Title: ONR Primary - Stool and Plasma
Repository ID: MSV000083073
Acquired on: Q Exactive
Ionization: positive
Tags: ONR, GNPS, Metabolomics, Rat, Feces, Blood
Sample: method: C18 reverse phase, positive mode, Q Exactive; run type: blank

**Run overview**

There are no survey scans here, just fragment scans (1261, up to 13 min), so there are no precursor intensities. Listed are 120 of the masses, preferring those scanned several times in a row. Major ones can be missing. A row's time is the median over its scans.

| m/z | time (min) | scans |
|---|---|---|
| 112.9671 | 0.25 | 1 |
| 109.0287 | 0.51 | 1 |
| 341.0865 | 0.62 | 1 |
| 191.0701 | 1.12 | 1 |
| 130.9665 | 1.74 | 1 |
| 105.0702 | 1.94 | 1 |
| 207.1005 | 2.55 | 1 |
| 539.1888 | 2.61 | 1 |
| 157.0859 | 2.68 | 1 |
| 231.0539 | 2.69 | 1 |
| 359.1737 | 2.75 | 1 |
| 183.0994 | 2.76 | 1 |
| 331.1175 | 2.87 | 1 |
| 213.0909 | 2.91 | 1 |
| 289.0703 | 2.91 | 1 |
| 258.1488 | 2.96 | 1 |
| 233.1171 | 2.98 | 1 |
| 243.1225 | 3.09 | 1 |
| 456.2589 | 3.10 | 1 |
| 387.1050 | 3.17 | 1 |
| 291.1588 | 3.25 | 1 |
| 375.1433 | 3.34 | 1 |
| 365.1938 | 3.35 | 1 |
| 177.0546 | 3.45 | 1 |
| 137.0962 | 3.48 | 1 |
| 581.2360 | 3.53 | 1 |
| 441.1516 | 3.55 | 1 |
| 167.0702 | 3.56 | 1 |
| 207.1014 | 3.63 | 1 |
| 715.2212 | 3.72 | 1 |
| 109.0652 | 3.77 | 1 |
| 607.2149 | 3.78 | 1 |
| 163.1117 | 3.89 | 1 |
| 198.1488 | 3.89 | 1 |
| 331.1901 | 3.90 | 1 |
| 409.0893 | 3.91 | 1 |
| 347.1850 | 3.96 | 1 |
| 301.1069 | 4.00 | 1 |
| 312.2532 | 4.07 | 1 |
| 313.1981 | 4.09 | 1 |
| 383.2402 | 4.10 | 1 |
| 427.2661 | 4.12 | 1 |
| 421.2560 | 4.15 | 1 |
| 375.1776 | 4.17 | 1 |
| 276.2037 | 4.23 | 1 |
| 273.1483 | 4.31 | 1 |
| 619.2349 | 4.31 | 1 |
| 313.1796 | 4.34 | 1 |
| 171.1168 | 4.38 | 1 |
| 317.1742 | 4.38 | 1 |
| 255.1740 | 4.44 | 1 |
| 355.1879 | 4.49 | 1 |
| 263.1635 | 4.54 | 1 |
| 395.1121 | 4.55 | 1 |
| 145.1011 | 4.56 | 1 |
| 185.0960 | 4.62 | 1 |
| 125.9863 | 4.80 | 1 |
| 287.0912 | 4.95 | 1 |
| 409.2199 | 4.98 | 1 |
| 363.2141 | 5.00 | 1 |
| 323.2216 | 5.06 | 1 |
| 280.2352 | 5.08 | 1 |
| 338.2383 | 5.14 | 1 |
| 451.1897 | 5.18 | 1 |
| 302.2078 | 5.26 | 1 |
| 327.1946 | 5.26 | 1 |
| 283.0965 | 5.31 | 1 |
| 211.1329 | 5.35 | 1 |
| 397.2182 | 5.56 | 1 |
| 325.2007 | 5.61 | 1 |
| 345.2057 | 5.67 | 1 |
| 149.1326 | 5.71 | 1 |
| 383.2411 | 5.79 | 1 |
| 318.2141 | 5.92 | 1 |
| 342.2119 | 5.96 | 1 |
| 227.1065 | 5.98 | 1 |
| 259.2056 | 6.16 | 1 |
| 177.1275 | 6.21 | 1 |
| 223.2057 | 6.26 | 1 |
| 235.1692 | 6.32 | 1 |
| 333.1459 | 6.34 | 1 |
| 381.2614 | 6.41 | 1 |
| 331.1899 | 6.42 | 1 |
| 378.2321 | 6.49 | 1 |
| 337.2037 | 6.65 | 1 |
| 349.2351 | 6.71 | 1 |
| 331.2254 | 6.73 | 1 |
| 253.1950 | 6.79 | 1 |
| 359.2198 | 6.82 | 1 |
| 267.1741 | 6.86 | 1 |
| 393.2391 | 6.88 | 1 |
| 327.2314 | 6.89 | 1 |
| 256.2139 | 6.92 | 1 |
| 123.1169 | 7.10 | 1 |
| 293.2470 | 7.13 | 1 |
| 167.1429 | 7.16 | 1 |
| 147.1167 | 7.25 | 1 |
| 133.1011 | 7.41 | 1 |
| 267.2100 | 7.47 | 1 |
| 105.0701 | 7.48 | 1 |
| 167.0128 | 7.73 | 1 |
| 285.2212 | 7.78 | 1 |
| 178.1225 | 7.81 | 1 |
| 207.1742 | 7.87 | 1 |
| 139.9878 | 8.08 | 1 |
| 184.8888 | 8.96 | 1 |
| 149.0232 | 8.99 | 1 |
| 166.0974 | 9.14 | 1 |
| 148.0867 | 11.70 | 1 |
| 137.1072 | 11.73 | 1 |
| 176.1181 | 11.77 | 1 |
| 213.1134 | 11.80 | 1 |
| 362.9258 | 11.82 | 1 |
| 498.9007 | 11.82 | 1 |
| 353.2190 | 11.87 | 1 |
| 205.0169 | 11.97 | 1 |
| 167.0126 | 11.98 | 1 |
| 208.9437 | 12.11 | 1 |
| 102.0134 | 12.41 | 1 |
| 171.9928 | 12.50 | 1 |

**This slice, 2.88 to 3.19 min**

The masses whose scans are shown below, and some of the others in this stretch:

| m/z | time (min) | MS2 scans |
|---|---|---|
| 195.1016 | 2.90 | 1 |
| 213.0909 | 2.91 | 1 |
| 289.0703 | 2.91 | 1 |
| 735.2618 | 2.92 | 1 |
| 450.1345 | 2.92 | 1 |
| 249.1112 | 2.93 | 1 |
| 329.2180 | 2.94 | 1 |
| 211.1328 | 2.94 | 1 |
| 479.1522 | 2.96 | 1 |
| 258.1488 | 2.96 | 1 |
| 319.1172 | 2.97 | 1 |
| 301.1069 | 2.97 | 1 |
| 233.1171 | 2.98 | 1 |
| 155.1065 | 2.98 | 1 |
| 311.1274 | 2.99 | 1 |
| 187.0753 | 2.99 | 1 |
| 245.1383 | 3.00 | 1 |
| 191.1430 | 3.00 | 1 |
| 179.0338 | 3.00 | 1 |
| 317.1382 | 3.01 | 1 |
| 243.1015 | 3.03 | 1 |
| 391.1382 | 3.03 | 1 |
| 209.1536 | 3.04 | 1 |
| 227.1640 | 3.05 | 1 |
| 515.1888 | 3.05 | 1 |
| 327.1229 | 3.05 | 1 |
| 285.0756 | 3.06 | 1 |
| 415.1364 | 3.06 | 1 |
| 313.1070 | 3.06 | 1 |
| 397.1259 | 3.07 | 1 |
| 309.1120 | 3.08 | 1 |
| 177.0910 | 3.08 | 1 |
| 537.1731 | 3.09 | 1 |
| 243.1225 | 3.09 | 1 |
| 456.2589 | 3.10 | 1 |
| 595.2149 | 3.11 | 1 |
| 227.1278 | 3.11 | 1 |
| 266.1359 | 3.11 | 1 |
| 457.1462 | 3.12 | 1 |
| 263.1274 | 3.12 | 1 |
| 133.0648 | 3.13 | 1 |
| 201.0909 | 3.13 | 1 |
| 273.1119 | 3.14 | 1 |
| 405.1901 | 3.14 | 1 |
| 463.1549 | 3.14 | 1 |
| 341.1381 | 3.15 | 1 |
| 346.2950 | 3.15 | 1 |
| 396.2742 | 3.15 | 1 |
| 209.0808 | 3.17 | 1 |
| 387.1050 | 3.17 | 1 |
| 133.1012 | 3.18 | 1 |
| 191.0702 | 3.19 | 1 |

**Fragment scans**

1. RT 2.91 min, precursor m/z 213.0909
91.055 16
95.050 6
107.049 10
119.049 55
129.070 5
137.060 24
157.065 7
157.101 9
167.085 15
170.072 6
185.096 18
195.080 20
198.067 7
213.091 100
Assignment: Ion formula C14H13O2+; adduct and structure open. Estimated probability 1.00.
Annotated peaks: 91.055 = C7H7+; 95.050 = C6H7O+; 107.049 = C7H7O+; 119.049 = C8H7O+ (C6H6O lost); 129.070 = C10H9+ (C4H4O2 lost); 137.060 = C8H9O2+ (C6H4 lost); 157.065 = C11H9O+ (C3H4O lost); 157.101 = C12H13+ (C2O2 lost); 167.085 = C13H11+ (CH2O2 lost); 170.072 = C12H10O+•; 185.096 = C13H13O+ (CO lost); 195.080 = C14H11O+ (H2O lost); 198.067 = C13H10O2+•; 213.091 = precursor

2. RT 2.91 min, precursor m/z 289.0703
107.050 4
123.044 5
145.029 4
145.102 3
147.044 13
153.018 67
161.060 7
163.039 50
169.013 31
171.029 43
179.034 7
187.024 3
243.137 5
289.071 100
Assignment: Ion formula C15H13O6+; adduct and structure open. Estimated probability 1.00. Class: Linear 1,3-diarylpropanoids.
Annotated peaks: 107.050 = C7H7O+; 123.044 = C7H7O2+; 145.029 = C9H5O2+; 147.044 = C9H7O2+; 153.018 = C7H5O4+; 161.060 = C10H9O2+; 163.039 = C9H7O3+; 169.013 = C7H5O5+; 171.029 = C7H7O5+; 179.034 = C9H7O4+; 187.024 = C7H7O6+; 289.071 = precursor

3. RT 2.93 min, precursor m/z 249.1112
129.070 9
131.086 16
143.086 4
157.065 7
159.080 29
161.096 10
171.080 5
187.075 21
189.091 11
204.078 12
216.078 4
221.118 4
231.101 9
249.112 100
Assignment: Ion formula C14H17O4+; adduct and structure open. Estimated probability 1.00.
Annotated peaks: 129.070 = C10H9+; 131.086 = C10H11+; 143.086 = C11H11+; 157.065 = C11H9O+ (C3H8O3 lost); 159.080 = C11H11O+ (C3H6O3 lost); 161.096 = C11H13O+ (C3H4O3 lost); 171.080 = C12H11O+ (C2H6O3 lost); 187.075 = C12H11O2+ (C2H6O2 lost); 189.091 = C12H13O2+ (C2H4O2 lost); 204.078 = C12H12O3+•; 216.078 = C13H12O3+•; 221.118 = C13H17O3+ (CO lost); 231.101 = C14H15O3+ (H2O lost); 249.112 = precursor

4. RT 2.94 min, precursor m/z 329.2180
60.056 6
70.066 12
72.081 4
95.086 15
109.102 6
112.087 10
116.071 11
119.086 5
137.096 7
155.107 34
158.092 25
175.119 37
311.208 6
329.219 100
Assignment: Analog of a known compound (CCCC=CC(=O)NC(CCCNC(=N)N)C(=O)O); mass difference +58.0419, +C3H6O. That gives C15H28N4O4 ([M+H]+). The scaffold is a hypothesis.
Annotated peaks: 70.066 = C4H8N+; 72.081 = C4H10N+; 112.087 = C5H10N3+; 116.071 = C5H10NO2+; 137.096 = C9H13O+; 155.107 = C9H15O2+; 158.092 = C6H12N3O2+; 175.119 = C6H15N4O2+; 311.208 = C15H27N4O3+ (H2O lost); 329.219 = precursor

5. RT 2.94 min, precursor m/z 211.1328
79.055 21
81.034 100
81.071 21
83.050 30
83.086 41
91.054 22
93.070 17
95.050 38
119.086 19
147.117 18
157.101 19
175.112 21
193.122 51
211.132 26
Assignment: Ion formula C12H19O3+; adduct and structure open. Estimated probability 1.00.
Annotated peaks: 79.055 = C6H7+; 81.034 = C5H5O+; 81.071 = C6H9+; 83.050 = C5H7O+; 83.086 = C6H11+; 91.054 = C7H7+; 93.070 = C7H9+; 95.050 = C6H7O+; 119.086 = C9H11+ (C3H8O3 lost); 147.117 = C11H15+ (CH2O2 + H2O lost); 157.101 = C12H13+ (3 H2O lost); 175.112 = C12H15O+ (2 H2O lost); 193.122 = C12H17O2+ (H2O lost); 211.132 = precursor

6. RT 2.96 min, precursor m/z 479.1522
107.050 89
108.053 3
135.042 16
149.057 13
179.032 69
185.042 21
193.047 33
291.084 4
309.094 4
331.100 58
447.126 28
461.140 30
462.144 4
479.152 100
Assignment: C21H28NaO11+; most likely C21H28O11 as [M+Na]+. No structure assigned. Estimated probability 0.99.
Annotated peaks: 107.050 = C7H7O+; 135.042 = C6H8NaO2+; 149.057 = C7H10NaO2+; 179.032 = C7H8NaO4+; 185.042 = C6H10NaO5+; 193.047 = C8H10NaO4+; 331.100 = C12H20NaO9+; 447.126 = C20H24NaO10+ (CH4O lost); 479.152 = precursor

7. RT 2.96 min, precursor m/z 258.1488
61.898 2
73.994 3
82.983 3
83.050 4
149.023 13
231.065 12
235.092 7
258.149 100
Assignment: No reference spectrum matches. Formula: undetermined. Fragments with one fitting formula: 83.050 C5H7O+.

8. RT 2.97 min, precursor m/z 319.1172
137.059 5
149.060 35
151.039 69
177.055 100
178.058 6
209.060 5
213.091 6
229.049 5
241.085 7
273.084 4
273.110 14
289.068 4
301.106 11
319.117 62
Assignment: C17H19O6+; most likely C17H18O6 as [M+H]+. No structure assigned. Estimated probability 0.99.
Structure candidates for C17H18O6 [M+H]+, most likely first: COc1cc(C(=O)C(CO)c2ccc(O)c(OC)c2)ccc1O: 41%; Erone, COc1cc(C(=O)C(CO)Oc2ccccc2OC)ccc1O: 18%; COc1ccc(C(=O)C(O)Cc2ccc(O)c(OC)c2)c(O)c1: 7%; COc1ccc(O)c(C(=O)C(CO)c2ccc(OC)c(O)c2)c1: 4%; none of these: 30%
Annotated peaks: 137.059 = C8H9O2+; 149.060 = C9H9O2+; 151.039 = C8H7O3+; 177.055 = C10H9O3+; 209.060 = C14H9O2+; 213.091 = C14H13O2+; 229.049 = C13H9O4+ (C4H10O2 lost); 319.117 = precursor

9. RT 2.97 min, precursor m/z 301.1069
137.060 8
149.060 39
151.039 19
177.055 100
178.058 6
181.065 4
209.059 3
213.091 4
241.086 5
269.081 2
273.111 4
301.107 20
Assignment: Elutes with scan 8, and the two masses fit one molecule, C17H18O6, as [M+H]+ there and [M+H-H2O]+ here. So this ion is probably C17H17O5+.
Annotated peaks: 137.060 = C8H9O2+; 149.060 = C9H9O2+; 151.039 = C8H7O3+; 177.055 = C10H9O3+; 213.091 = C14H13O2+ (C3H4O3 lost); 241.086 = C15H13O3+ (C2H4O2 lost); 269.081 = C16H13O4+ (CH4O lost); 301.107 = precursor

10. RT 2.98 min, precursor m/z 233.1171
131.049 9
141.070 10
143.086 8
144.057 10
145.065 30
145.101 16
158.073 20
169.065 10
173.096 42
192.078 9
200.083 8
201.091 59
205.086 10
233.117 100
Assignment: Ion formula C14H17O3+; adduct and structure open. Estimated probability 1.00.
Annotated peaks: 131.049 = C9H7O+; 141.070 = C11H9+ (C3H8O3 lost); 143.086 = C11H11+ (C3H6O3 lost); 144.057 = C10H8O+•; 145.065 = C10H9O+ (C4H8O2 lost); 145.101 = C11H13+ (C3H4O3 lost); 158.073 = C11H10O+•; 169.065 = C12H9O+; 173.096 = C12H13O+ (C2H4O2 lost); 192.078 = C11H12O3+•; 200.083 = C13H12O2+•; 201.091 = C13H13O2+ (CH4O lost); 205.086 = C12H13O3+ (C2H4 lost); 233.117 = precursor

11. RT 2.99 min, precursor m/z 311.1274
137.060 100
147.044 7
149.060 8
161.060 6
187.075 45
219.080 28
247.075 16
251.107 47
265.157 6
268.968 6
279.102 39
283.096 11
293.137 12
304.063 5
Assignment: Ion formula C19H19O4+; adduct and structure open. Estimated probability 0.99.
Structure candidates for C19H20O5 [M+H-H2O]+, most likely first: COc1cc(C2COc3c(OC)cc(C=CCO)cc32)ccc1O: 8%; COc1cc(C2Oc3ccc(C=CCO)cc3C2OC)ccc1O: 3%; none of these: 89%
Annotated peaks: 137.060 = C8H9O2+; 147.044 = C9H7O2+; 149.060 = C9H9O2+; 161.060 = C10H9O2+; 187.075 = C12H11O2+; 251.107 = C17H15O2+ (C2H4O2 lost); 279.102 = C18H15O3+ (CH4O lost)

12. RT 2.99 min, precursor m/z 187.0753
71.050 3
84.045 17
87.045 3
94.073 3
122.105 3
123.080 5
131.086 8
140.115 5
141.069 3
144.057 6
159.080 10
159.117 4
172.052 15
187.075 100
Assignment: Ion formula C12H11O2+; adduct and structure open. Estimated probability 0.97.
Structure candidates, most likely first: 4-ethylnaphthalene-1,2-dione, CCC1=CC(=O)C(=O)c2ccccc21 as [M+H]+: 10%; 1,8-dimethylfuro[3,2-e][1]benzofuran, Cc1coc2ccc3occ(C)c3c12 as [M+H]+: 6%; 4-methyl-2,3-dihydrocyclopenta[f][1]benzofuran-5-one, Cc1c2c(cc3c1C(=O)C=C3)OCC2 as [M+H]+: 6%; 2,2-Dimethyl-2H-chromene-6-carboxylic acid, CC1(C)C=Cc2cc(C(=O)O)ccc2O1 as [M+H-H2O]+: 6%; none of these: 72%
Annotated peaks: 71.050 = C4H7O+; 87.045 = C4H7O2+; 131.086 = C10H11+ (C2O2 lost); 141.069 = C11H9+ (CH2O2 lost); 144.057 = C10H8O+•; 159.080 = C11H11O+ (CO lost); 172.052 = C11H8O2+•; 187.075 = precursor

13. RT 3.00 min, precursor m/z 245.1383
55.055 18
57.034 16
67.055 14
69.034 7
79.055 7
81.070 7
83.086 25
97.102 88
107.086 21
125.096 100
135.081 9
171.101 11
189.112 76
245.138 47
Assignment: Ion formula C12H21O5+; adduct and structure open. Estimated probability 1.00.
Annotated peaks: 55.055 = C4H7+; 57.034 = C3H5O+; 67.055 = C5H7+; 69.034 = C4H5O+; 79.055 = C6H7+; 81.070 = C6H9+; 83.086 = C6H11+; 97.102 = C7H13+; 107.086 = C8H11+; 125.096 = C8H13O+; 135.081 = C9H11O+; 171.101 = C9H15O3+ (C3H6O2 lost); 189.112 = C9H17O4+ (C3H4O lost); 245.138 = precursor

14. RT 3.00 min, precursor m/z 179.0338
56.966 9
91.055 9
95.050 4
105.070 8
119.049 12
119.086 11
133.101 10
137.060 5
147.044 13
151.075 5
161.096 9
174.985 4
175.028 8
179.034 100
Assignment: C9H7O4+; most likely C9H6O4 as [M+H]+. No structure assigned.

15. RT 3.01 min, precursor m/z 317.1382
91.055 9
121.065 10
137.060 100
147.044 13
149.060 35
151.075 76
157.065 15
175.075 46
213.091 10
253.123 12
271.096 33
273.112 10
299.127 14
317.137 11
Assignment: Ion formula C18H21O5+; adduct and structure open. Estimated probability 1.00.
Annotated peaks: 91.055 = C7H7+; 121.065 = C8H9O+; 137.060 = C8H9O2+; 147.044 = C9H7O2+; 149.060 = C9H9O2+; 151.075 = C9H11O2+; 157.065 = C11H9O+; 175.075 = C11H11O2+; 213.091 = C14H13O2+; 253.123 = C17H17O2+ (CH2O2 + H2O lost); 271.096 = C16H15O4+ (C2H6O lost); 273.112 = C16H17O4+ (C2H4O lost); 317.137 = precursor

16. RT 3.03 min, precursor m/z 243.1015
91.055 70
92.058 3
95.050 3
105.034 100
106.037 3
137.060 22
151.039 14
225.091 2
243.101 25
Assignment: Ion formula C15H15O3+; adduct and structure open. Estimated probability 1.00.
Annotated peaks: 91.055 = C7H7+; 105.034 = C7H5O+; 137.060 = C8H9O2+; 151.039 = C8H7O3+ (C7H8 lost); 243.101 = precursor

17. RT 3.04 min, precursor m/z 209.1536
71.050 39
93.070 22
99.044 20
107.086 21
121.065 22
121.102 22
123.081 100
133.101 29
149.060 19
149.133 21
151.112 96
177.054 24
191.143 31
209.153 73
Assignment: Ion formula C13H21O2+; adduct and structure open. Estimated probability 1.00.
Annotated peaks: 71.050 = C4H7O+; 93.070 = C7H9+; 99.044 = C5H7O2+; 107.086 = C8H11+; 121.065 = C8H9O+ (C5H12O lost); 121.102 = C9H13+ (C4H8O2 lost); 123.081 = C8H11O+ (C5H10O lost); 133.101 = C10H13+ (C3H8O2 lost); 149.133 = C11H17+ (C2H4O2 lost); 151.112 = C10H15O+ (C3H6O lost); 191.143 = C13H19O+ (H2O lost); 209.153 = precursor

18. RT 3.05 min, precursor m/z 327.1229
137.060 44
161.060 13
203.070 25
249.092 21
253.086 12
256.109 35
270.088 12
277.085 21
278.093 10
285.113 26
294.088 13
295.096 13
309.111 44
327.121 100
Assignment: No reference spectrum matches. Formula: undetermined. Mass differences fit C2H2O to 285.113.

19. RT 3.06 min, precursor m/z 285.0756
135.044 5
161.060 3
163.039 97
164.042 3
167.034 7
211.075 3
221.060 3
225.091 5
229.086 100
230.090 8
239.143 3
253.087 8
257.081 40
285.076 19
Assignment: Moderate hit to Prunetin, COc1cc(O)c2c(=O)c(-c3ccc(O)cc3)coc2c1; C16H12O5 as [M+H]+. The formula is firmer than the structure. Class: Isoflavonoids.
Annotated peaks: 163.039 = C9H7O3+; 167.034 = C8H7O4+; 211.075 = C14H11O2+ (C2H2O3 lost); 229.086 = C14H13O3+ (C2O2 lost); 257.081 = C15H13O4+ (CO lost); 285.076 = precursor

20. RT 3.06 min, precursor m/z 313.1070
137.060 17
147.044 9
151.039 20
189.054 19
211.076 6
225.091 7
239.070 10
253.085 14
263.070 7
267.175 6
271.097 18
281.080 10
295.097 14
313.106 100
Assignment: Ion formula C18H17O5+; adduct and structure open. Estimated probability 1.00.
Annotated peaks: 137.060 = C8H9O2+; 147.044 = C9H7O2+; 151.039 = C8H7O3+; 211.076 = C14H11O2+; 225.091 = C15H13O2+ (C3H4O3 lost); 239.070 = C15H11O3+ (C3H6O2 lost); 263.070 = C17H11O3+; 271.097 = C16H15O4+ (C2H2O lost); 295.097 = C18H15O4+ (H2O lost); 313.106 = precursor

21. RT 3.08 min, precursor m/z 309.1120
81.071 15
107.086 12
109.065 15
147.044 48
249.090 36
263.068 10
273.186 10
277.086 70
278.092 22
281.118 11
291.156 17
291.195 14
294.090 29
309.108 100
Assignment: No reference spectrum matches. Formula: undetermined. Mass differences fit CO to 281.118, CH4O to 277.086. Fragments with one fitting formula: 109.065 C7H9O+, 107.086 C8H11+, 81.071 C6H9+.

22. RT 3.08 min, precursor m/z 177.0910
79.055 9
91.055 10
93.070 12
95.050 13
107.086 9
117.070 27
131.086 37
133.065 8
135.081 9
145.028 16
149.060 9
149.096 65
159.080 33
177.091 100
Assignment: C11H13O2+; most likely C11H12O2 as [M+H]+. No structure assigned. Estimated probability 0.83.
Structure candidates for C11H12O2 [M+H]+, most likely first: tetracyclo[6.3.0.02,6.05,9]undecane-3,11-dione, O=C1CC2C3CC(=O)C4C3CC2C14: 6%; 2,3a,5,6,7,7a-hexahydro-1H-cyclopenta[a]pentalene-3,4-dione, O=C1CCC2=C1C1C(=O)CCC1C2: 4%; none of these: 90%
Annotated peaks: 79.055 = C6H7+ (C5H6O2 lost); 91.055 = C7H7+ (C4H6O2 lost); 93.070 = C7H9+ (C4H4O2 lost); 95.050 = C6H7O+ (C5H6O lost); 107.086 = C8H11+ (C3H2O2 lost); 117.070 = C9H9+ (C2H4O2 lost); 131.086 = C10H11+ (CH2O2 lost); 133.065 = C9H9O+ (C2H4O lost); 135.081 = C9H11O+ (C2H2O lost); 149.060 = C9H9O2+ (C2H4 lost); 149.096 = C10H13O+ (CO lost); 159.080 = C11H11O+ (H2O lost); 177.091 = precursor

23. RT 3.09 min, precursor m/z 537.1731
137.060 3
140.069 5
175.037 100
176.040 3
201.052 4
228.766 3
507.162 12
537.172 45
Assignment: C27H30NaO10+; most likely C27H30O10 as [M+Na]+. No structure assigned. Another ion of the same compound would help confirm this. Estimated probability 0.75.
Annotated peaks: 175.037 = C8H8NaO3+; 201.052 = C10H10NaO3+; 507.162 = C26H28NaO9+ (CH2O lost); 537.172 = precursor

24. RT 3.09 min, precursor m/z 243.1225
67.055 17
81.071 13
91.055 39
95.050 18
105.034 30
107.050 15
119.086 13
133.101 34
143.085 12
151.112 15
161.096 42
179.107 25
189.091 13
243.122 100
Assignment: Ion formula C12H19O5+; adduct and structure open. Estimated probability 1.00.
Annotated peaks: 67.055 = C5H7+; 81.071 = C6H9+; 91.055 = C7H7+; 95.050 = C6H7O+; 105.034 = C7H5O+; 107.050 = C7H7O+; 119.086 = C9H11+; 133.101 = C10H13+; 143.085 = C11H11+; 151.112 = C10H15O+ (C2H4O4 lost); 161.096 = C11H13O+; 179.107 = C11H15O2+ (CH2O2 + H2O lost); 189.091 = C12H13O2+ (3 H2O lost); 243.122 = precursor

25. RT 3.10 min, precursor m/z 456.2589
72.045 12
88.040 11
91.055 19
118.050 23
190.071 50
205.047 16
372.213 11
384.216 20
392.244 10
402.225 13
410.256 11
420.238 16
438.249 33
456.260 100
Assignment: Ion formula C23H38NO8+; adduct and structure open. Estimated probability 0.90.
Annotated peaks: 72.045 = C3H6NO+; 88.040 = C3H6NO2+; 91.055 = C7H7+; 118.050 = C4H8NO3+; 190.071 = C7H12NO5+; 384.216 = C20H32O7+•; 392.244 = C22H34NO5+ (CH2O2 + H2O lost); 402.225 = C20H34O8+•; 420.238 = C23H34NO6+ (2 H2O lost); 438.249 = C23H36NO7+ (H2O lost); 456.260 = precursor

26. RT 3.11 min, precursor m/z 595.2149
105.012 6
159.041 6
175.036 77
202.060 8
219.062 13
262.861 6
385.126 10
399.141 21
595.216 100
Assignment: C30H36NaO11+; most likely C30H36O11 as [M+Na]+. No structure assigned. Estimated probability 0.96.
Structure candidates for C30H36O11 [M+Na]+, most likely first: COc1cc(C(O)C(CO)Oc2ccc(C(O)C(CO)Oc3ccc(C=CCO)cc3OC)cc2OC)ccc1O (in silico): 13%; COc1cc(C(O)C(CO)Oc2c(OC)cc(C3Oc4c(O)cc(CCCO)cc4C3CO)cc2OC)ccc1O (in silico): 6%; COc1cc(C(O)C(CO)Oc2ccc(C3OC(c4ccc(O)c(OC)c4)C(CO)C3CO)cc2OC)ccc1O: 3%; COc1ccc(C(O)C(CO)Oc2c(OC)cc(C3Oc4c(O)cc(CCCO)cc4C3CO)cc2OC)cc1O: 3%; none of these: 75%
Annotated peaks: 159.041 = C8H8NaO2+; 175.036 = C8H8NaO3+; 202.060 = C10H11NaO3+•; 385.126 = C19H22NaO7+; 595.216 = precursor

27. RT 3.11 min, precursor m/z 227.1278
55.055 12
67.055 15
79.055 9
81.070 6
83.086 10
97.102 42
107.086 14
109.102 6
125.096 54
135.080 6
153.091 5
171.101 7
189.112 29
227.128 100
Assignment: Ion formula C12H19O4+; adduct and structure open. Estimated probability 1.00.
Annotated peaks: 55.055 = C4H7+; 67.055 = C5H7+; 79.055 = C6H7+; 81.070 = C6H9+; 83.086 = C6H11+; 97.102 = C7H13+; 107.086 = C8H11+; 109.102 = C8H13+; 125.096 = C8H13O+; 135.080 = C9H11O+ (C3H8O3 lost); 153.091 = C9H13O2+ (C3H6O2 lost); 171.101 = C9H15O3+ (C3H4O lost); 189.112 = C9H17O4+ (C3H2 lost); 227.128 = precursor

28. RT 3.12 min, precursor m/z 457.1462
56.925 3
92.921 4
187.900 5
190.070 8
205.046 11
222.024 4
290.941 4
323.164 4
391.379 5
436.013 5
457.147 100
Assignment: Best ion formula, uncertain: C22H26NaO9+. Another ion of the same compound would help confirm this.

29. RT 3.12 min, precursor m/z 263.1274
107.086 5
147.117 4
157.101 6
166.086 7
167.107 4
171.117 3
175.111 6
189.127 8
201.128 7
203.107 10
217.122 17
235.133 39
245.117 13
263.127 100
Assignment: C15H19O4+; most likely C15H18O4 as [M+H]+. No structure assigned. Estimated probability 0.93.
Structure candidates for C15H18O4 [M+H]+, most likely first: CC1=C2CCC(C)C34OC(=O)CC3C4(C)C2OC1=O: 10%; CC1=C2C(=O)CC(C)C3CCC(=O)C3(C)C2OC1=O: 3%; none of these: 87%
Annotated peaks: 107.086 = C8H11+; 147.117 = C11H15+; 157.101 = C12H13+; 167.107 = C10H15O2+ (C5H4O2 lost); 171.117 = C13H15+ (C2H4O4 lost); 175.111 = C12H15O+ (C3H4O3 lost); 189.127 = C13H17O+ (C2H2O3 lost); 201.128 = C14H17O+ (CH2O3 lost); 203.107 = C13H15O2+ (C2H4O2 lost); 217.122 = C14H17O2+ (CH2O2 lost); 235.133 = C14H19O3+ (CO lost); 245.117 = C15H17O3+ (H2O lost); 263.127 = precursor

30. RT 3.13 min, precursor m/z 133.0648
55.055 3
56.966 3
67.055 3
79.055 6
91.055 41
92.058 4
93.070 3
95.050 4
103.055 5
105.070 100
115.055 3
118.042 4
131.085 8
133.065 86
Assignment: Ion formula C9H9O+; adduct and structure open. Estimated probability 1.00.
Annotated peaks: 79.055 = C6H7+ (C3H2O lost); 91.055 = C7H7+ (C2H2O lost); 103.055 = C8H7+ (CH2O lost); 105.070 = C8H9+ (CO lost); 133.065 = precursor

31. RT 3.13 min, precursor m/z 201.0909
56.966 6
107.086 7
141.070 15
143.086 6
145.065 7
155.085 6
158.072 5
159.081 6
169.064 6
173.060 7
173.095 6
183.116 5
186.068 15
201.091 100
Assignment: Ion formula C13H13O2+; adduct and structure open. Estimated probability 0.98.
Structure candidates for C13H14O3 [M+H-H2O]+, most likely first: 6-(4-hydroxy-3-methoxyphenyl)hexa-3,5-dien-2-one, COc1cc(C=CC=CC(C)=O)ccc1O: 7%; (2-methoxy-4-prop-2-enylphenyl) prop-2-enoate, C=CCc1ccc(OC(=O)C=C)c(OC)c1: 3%; none of these: 90%
Annotated peaks: 141.070 = C11H9+ (C2H4O2 lost); 143.086 = C11H11+ (C2H2O2 lost); 145.065 = C10H9O+ (C3H4O lost); 155.085 = C12H11+ (CH2O2 lost); 158.072 = C11H10O+•; 159.081 = C11H11O+ (C2H2O lost); 169.064 = C12H9O+ (CH4O lost); 173.060 = C11H9O2+ (C2H4 lost); 186.068 = C12H10O2+•; 201.091 = precursor

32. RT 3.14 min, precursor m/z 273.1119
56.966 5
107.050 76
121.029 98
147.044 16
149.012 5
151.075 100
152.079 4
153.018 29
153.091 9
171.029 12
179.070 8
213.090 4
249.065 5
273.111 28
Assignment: Ion formula C16H17O4+; adduct and structure open. Estimated probability 0.99.
Annotated peaks: 107.050 = C7H7O+; 121.029 = C7H5O2+; 147.044 = C9H7O2+; 151.075 = C9H11O2+; 153.018 = C7H5O4+; 153.091 = C9H13O2+; 179.070 = C10H11O3+ (C6H6O lost); 273.111 = precursor

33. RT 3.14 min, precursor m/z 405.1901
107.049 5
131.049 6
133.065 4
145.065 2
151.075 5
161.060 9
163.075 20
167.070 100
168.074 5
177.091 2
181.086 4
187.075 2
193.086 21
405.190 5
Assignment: Ion formula C22H29O7+; adduct and structure open. Estimated probability 1.00.
Annotated peaks: 107.049 = C7H7O+; 131.049 = C9H7O+; 151.075 = C9H11O2+; 161.060 = C10H9O2+; 163.075 = C10H11O2+; 167.070 = C9H11O3+; 193.086 = C11H13O3+; 405.190 = precursor

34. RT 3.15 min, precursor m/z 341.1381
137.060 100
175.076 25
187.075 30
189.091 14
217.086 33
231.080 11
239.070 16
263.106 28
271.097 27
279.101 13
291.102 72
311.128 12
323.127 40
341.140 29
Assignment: [M+H-H2O]+ of C20H22O6; best candidate, uncertain: pinoresinol, COc1cc(C2OCC3C(c4ccc(O)c(OC)c4)OCC23)ccc1O. Estimated probability 0.70.
Structure candidates for C20H22O6 [M+H-H2O]+, most likely first: pinoresinol, COc1cc(C2OCC3C(c4ccc(O)c(OC)c4)OCC23)ccc1O: 70%; COc1cc(C2c3cc(O)c(OC)cc3CC3C(O)OCC23)ccc1O: 8%; COc1cc(C2c3cc(O)c(OC)cc3C(O)C3COCC23)ccc1O: 7%; none of these: 15%
Annotated peaks: 137.060 = C8H9O2+; 175.076 = C11H11O2+; 187.075 = C12H11O2+; 189.091 = C12H13O2+; 217.086 = C13H13O3+; 231.080 = C17H11O+; 239.070 = C15H11O3+; 271.097 = C16H15O4+ (C4H6O lost); 291.102 = C19H15O3+; 311.128 = C19H19O4+ (CH2O lost); 341.140 = precursor

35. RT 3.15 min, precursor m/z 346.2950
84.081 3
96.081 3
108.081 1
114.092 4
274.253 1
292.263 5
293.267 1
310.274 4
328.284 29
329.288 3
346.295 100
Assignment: C19H40NO4+; most likely C19H39NO4 as [M+H]+. No structure assigned.

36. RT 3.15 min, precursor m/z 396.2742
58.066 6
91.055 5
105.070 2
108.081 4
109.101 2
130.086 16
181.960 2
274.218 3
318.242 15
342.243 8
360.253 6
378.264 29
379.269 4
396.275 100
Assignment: C22H38NO5+; most likely C22H37NO5 as [M+H]+. No structure assigned. Estimated probability 0.80.
Structure candidates for C22H37NO5 [M+H]+, most likely first: Prostaglandin H2-ethanolamine, CCCCCC(O)C=CC1C2CC(OO2)C1CC=CCCCC(=O)NCCO: 10%; Prostaglandin E2 Ethanolamide, CCCCCC(O)C=CC1C(O)CC(=O)C1CC=CCCCC(=O)NCCO: 7%; CCCCCC(O)C=CC1C(O)CC2OC(CCCCC(=O)NCCO)=CC21 (in silico): 4%; none of these: 79%
Annotated peaks: 58.066 = C3H8N+; 91.055 = C7H7+; 105.070 = C8H9+; 108.081 = C7H10N+; 109.101 = C8H13+; 130.086 = C6H12NO2+; 274.218 = C18H28NO+; 342.243 = C22H32NO2+ (3 H2O lost); 378.264 = C22H36NO4+ (H2O lost); 396.275 = precursor

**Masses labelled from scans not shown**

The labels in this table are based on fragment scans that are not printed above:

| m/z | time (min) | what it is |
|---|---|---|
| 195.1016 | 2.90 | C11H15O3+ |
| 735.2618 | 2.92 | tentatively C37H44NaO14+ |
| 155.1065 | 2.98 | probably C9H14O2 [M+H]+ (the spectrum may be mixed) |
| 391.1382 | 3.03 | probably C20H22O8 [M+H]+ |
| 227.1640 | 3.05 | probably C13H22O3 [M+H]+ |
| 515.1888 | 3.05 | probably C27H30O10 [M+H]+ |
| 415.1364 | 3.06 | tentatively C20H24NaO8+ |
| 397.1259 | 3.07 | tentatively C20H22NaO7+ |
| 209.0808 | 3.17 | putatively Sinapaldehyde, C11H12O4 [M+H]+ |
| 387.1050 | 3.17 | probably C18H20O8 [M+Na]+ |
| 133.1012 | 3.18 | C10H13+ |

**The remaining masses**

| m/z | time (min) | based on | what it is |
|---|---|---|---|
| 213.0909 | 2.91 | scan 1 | C14H13O2+ |
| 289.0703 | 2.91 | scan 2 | C15H13O6+ |
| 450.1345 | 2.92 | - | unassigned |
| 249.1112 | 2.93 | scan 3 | C14H17O4+ |
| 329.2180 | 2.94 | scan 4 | probably C15H28N4O4 [M+H]+ |
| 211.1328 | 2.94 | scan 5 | C12H19O3+ |
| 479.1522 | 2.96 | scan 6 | probably C21H28O11 [M+Na]+ |
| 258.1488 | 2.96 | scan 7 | unassigned |
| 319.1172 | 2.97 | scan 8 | probably C17H18O6 [M+H]+ |
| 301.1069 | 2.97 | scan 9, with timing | probably [M+H-H2O]+ of the molecule that gives 319.1172 (C17H18O6) |
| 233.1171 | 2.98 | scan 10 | C14H17O3+ |
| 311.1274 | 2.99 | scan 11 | C19H19O4+ |
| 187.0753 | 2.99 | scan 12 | C12H11O2+ |
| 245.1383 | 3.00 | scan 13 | C12H21O5+ |
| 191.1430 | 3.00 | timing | probably [M+H-2H2O]+ of the molecule that gives 227.1640 (C13H22O3) |
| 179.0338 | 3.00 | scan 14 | probably C9H6O4 [M+H]+ |
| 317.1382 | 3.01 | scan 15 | C18H21O5+ |
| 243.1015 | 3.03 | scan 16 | C15H15O3+ |
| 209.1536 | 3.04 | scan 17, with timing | probably [M+H-H2O]+ of the molecule that gives 227.1640 (C13H22O3) |
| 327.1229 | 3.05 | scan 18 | unassigned |
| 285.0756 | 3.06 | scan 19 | tentatively Prunetin or an isomer, C16H12O5 [M+H]+ |
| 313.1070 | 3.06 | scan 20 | C18H17O5+ |
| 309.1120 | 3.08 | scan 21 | unassigned |
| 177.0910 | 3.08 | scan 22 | probably C11H12O2 [M+H]+ |
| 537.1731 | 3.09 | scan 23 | probably C27H30O10 [M+Na]+ |
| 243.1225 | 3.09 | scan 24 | C12H19O5+ |
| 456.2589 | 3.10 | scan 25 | C23H38NO8+ |
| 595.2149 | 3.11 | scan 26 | probably C30H36O11 [M+Na]+ |
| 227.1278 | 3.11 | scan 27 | C12H19O4+ |
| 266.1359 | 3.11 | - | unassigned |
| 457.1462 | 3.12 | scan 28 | tentatively C22H26NaO9+ |
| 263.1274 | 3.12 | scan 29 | probably C15H18O4 [M+H]+ |
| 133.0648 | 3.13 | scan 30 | C9H9O+ |
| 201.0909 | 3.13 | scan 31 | C13H13O2+ |
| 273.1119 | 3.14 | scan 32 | C16H17O4+ |
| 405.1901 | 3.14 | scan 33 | C22H29O7+ |
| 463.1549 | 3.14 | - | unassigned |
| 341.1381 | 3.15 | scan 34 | tentatively pinoresinol, C20H22O6 [M+H-H2O]+ |
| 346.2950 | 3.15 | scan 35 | probably C19H39NO4 [M+H]+ |
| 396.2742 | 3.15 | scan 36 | probably C22H37NO5 [M+H]+ |
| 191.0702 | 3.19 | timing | probably [M+H-H2O]+ of the molecule that gives 209.0808 (putatively Sinapaldehyde) |

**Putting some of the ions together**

- At 2.97 min, 2 masses probably come from one molecule, C17H18O6: 319.1172 [M+H]+ and 301.1069 [M+H-H2O]+.
- At 3.05 min, 3 masses probably come from one molecule, C13H22O3: 227.1640 [M+H]+, 209.1536 [M+H-H2O]+ and 191.1430 [M+H-2H2O]+.
- At 3.17 min, 2 masses probably come from one molecule, putatively Sinapaldehyde (C11H12O4): 209.0808 [M+H]+ and 191.0702 [M+H-H2O]+.